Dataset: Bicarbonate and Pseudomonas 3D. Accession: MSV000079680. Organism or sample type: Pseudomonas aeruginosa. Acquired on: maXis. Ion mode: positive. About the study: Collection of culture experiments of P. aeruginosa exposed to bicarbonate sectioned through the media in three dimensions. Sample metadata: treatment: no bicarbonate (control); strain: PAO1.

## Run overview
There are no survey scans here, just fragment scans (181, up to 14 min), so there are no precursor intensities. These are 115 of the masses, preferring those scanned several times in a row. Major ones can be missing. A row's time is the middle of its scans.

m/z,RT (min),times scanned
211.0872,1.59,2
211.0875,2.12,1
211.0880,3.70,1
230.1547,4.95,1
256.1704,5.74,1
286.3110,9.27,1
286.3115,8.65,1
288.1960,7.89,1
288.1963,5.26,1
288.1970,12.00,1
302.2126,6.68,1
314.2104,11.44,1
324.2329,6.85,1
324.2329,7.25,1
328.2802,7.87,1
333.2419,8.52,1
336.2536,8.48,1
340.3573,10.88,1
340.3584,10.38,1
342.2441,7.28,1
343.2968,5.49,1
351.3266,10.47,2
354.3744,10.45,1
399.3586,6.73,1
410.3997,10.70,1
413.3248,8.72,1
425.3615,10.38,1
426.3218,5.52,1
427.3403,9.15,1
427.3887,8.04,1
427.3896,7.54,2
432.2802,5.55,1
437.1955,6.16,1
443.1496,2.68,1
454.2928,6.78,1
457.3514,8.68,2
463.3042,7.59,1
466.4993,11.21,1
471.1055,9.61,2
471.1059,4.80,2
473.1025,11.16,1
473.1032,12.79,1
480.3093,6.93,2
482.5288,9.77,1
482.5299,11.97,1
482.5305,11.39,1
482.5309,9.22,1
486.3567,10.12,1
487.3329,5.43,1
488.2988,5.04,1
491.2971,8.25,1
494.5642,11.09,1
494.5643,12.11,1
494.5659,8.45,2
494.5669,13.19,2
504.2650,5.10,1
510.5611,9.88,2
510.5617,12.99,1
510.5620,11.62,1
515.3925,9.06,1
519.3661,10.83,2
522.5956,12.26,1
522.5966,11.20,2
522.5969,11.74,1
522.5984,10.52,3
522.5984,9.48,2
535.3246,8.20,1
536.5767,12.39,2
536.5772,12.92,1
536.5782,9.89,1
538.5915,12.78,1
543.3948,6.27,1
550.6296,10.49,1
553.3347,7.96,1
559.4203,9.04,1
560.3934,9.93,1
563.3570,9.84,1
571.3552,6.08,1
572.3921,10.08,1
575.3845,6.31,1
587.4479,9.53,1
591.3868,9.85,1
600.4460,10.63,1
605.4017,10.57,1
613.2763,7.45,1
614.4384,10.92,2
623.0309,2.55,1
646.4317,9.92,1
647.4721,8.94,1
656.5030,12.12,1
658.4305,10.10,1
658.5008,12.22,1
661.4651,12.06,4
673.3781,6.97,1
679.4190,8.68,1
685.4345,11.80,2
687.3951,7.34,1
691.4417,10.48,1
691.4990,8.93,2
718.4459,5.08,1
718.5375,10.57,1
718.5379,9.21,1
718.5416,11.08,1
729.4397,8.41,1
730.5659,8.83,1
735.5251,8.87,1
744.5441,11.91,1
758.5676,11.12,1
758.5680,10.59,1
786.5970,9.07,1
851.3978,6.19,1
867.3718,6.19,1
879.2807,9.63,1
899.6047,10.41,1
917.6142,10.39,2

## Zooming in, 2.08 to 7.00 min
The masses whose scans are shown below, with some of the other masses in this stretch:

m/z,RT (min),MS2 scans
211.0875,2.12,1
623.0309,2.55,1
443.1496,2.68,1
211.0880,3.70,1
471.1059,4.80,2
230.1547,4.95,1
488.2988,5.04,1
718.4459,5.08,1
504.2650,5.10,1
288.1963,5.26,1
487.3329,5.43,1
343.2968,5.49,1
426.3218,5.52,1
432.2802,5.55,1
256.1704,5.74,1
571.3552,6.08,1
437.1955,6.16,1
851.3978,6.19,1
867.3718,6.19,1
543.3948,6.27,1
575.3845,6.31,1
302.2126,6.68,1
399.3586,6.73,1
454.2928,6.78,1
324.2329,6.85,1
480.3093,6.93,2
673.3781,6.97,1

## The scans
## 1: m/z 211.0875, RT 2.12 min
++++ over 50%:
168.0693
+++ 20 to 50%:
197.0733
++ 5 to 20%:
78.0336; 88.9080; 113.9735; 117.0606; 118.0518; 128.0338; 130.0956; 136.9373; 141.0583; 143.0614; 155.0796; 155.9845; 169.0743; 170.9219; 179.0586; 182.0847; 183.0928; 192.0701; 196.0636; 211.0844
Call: Ion C13H11N2O+, likely [M+H]+ of C13H10N2O; structure open.

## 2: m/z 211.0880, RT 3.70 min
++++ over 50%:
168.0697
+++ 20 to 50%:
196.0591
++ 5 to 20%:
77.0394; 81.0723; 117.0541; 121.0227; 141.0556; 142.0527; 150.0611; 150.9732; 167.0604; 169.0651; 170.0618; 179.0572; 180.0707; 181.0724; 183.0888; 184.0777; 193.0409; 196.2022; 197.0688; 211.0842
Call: Ion C13H11N2O+, likely [M+H]+ of C13H10N2O; structure open.

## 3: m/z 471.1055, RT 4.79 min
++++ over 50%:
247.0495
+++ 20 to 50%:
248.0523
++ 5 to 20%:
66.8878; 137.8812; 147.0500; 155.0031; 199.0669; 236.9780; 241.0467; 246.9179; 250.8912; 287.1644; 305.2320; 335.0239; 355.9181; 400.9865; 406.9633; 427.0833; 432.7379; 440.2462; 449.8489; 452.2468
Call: Best ion formula, uncertain: C26H16N4NaO4+. Another ion of the same compound would help confirm this.

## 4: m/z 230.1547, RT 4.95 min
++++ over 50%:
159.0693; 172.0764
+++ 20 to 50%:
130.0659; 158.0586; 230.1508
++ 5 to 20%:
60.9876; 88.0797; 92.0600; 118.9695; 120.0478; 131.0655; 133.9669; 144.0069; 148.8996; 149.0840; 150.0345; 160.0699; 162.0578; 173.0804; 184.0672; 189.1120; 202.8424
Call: Composition C15H20NO+; not identified further. A better scan would help confirm this.

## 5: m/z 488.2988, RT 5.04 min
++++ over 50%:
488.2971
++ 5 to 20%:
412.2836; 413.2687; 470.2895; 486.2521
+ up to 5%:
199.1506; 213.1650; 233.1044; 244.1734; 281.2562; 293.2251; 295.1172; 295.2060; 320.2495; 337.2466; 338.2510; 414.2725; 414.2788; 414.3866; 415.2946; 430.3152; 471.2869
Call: Tentatively glycocholic acid, CC(CCC(=O)NCC(=O)O)C1CCC2C3C(O)CC4CC(O)CCC4(C)C3CC(O)C12C or a related isomer (C26H43NO6, [M+Na]+). Class: Steroids and steroid derivatives.
Annotated peaks:
- 213.1650 = C16H21+
- 233.1044 = C13H15NO3+•
- 295.1172 = C15H19O6+ (C11H24NNa lost)
- 320.2495 = C24H32+•
- 338.2510 = C16H36NO6+ (C10H7Na lost)
- 470.2895 = C26H41NNaO5+ (H2O lost)
- 488.2971 = C26H43NNaO6+ precursor

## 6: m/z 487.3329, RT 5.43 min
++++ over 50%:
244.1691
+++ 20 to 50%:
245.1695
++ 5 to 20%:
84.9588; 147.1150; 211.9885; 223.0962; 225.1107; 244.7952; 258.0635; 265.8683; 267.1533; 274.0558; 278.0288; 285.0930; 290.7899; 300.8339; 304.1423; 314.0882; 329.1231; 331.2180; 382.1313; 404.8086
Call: Best ion formula, uncertain: C32H43N2O2+.
Annotated peaks:
- 244.1691 = C16H22NO+
- 331.2180 = C23H27N2+ (C9H16O2 lost)

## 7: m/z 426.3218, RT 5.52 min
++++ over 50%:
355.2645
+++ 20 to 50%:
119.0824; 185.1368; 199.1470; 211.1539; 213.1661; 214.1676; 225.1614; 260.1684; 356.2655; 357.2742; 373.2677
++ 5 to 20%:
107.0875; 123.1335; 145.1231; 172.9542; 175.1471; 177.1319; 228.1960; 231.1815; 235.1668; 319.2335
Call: [M+NH4]+ of C24H40O5; probably cholic acid, CC(CCC(=O)O)C1CCC2C3C(O)CC4CC(O)CCC4(C)C3CC(O)C12C or a near isomer. Much of the strong signal is not assigned to this ion.

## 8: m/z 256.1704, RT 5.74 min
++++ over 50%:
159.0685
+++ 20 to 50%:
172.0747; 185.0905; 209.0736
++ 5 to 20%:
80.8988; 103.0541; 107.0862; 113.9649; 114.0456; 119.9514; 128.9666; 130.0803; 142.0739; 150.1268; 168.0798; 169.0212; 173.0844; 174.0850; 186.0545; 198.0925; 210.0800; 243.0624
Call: Best ion formula, uncertain: C17H22NO+. Much of the strong signal is not assigned to this ion.

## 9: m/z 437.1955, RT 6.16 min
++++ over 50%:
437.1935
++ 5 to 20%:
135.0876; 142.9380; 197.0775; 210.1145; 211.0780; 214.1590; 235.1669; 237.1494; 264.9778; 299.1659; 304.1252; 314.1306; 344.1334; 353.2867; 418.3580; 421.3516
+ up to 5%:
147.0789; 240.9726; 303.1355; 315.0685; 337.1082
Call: Best ion formula, uncertain: C24H30NaO6+. A better scan would help confirm this.

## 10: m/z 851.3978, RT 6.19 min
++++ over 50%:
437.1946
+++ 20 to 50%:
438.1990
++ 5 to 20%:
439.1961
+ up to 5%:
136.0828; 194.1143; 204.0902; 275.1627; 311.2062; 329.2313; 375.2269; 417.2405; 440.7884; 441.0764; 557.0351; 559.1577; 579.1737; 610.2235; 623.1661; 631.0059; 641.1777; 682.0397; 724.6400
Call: Best ion formula, uncertain: C48H60NaO12+. A better scan would help confirm this.

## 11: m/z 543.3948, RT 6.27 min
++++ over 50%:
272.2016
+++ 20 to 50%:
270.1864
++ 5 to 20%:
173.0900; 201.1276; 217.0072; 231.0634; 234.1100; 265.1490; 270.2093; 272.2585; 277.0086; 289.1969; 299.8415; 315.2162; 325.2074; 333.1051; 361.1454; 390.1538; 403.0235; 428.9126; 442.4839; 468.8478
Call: Best ion formula, uncertain: C36H51N2O2+. A better scan would help confirm this. Much of the strong signal is not assigned to this ion.

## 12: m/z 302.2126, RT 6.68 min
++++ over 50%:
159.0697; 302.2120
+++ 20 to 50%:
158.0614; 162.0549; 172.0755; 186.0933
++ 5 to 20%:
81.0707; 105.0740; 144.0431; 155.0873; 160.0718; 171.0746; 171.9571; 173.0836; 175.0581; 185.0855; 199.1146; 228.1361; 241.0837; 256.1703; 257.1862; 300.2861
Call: Ion C19H28NO2+, likely [M+H]+ of C19H27NO2; structure open.

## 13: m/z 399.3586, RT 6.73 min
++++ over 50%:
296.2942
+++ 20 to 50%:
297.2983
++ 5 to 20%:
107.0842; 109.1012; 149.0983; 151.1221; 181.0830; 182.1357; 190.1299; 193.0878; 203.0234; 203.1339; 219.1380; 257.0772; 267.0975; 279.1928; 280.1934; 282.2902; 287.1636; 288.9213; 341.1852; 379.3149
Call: Ion C23H47N2O3+, likely [M+H]+ of C23H46N2O3; structure open. Much of the strong signal is not assigned to this ion.

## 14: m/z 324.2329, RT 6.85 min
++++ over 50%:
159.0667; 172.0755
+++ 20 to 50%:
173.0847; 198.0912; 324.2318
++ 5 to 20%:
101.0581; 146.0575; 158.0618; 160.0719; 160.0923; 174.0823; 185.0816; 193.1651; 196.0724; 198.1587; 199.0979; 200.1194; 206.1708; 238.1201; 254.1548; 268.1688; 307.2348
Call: Best ion formula, uncertain: C22H30NO+.
Annotated peaks:
- 159.0667 = C10H9NO+•
- 172.0755 = C11H10NO+ (C11H20 lost)
- 198.0912 = C13H12NO+ (C9H18 lost)
- 199.0979 = C13H13NO+•
- 200.1194 = C14H16O+•
- 254.1548 = C17H20NO+ (C5H10 lost)
- 268.1688 = C18H22NO+ (C4H8 lost)
- 324.2318 = C22H30NO+ precursor

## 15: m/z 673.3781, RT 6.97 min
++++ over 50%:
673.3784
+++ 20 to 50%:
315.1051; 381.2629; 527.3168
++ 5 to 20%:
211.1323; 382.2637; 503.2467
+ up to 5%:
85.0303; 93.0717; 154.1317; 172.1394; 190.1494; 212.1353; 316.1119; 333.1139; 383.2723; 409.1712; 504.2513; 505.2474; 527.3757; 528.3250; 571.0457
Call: Tentatively Rha-Rha-C10-C10, CCCCCCCC(CC(=O)O)OC(=O)CC(CCCCCCC)OC1OC(C)C(O)C(O)C1OC1OC(C)C(O)C(O)C1O or a related isomer (C32H58O13, [M+Na]+). Class: Fatty Acyls.
Annotated peaks:
- 211.1323 = C12H19O3+
- 409.1712 = C17H29O11+
- 527.3168 = C26H48NaO9+ (C6H10O4 lost)
- 527.3757 = C26H55O10+ (C6H3NaO3 lost)
- 673.3784 = C32H58NaO13+ precursor

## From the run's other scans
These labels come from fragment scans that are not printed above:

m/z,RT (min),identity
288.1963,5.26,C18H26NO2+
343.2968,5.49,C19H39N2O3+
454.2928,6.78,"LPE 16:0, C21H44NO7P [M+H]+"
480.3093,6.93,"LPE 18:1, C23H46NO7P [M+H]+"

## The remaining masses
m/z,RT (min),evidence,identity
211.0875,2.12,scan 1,probably C13H10N2O [M+H]+
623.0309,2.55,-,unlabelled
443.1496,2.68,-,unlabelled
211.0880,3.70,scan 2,probably C13H10N2O [M+H]+
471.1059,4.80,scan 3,tentatively C26H16N4NaO4+
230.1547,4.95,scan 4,probably C15H20NO+
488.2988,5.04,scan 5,"tentatively glycocholic acid or an isomer, C26H43NO6 [M+Na]+"
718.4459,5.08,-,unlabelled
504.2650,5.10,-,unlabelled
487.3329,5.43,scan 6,tentatively C32H43N2O2+
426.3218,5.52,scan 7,"likely cholic acid or an isomer, C24H40O5 [M+NH4]+ (the spectrum may be mixed)"
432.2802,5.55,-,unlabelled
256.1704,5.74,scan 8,tentatively C17H22NO+ (the spectrum may be mixed)
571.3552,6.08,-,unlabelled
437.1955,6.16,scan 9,tentatively C24H30NaO6+
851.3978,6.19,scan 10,tentatively C48H60NaO12+
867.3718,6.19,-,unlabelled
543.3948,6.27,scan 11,tentatively C36H51N2O2+ (the spectrum may be mixed)
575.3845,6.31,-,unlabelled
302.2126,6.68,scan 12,probably C19H27NO2 [M+H]+
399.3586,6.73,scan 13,probably C23H46N2O3 [M+H]+ (the spectrum may be mixed)
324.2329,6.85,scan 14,tentatively C22H30NO+
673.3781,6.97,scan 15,"tentatively Rha-Rha-C10-C10 or an isomer, C32H58O13 [M+Na]+"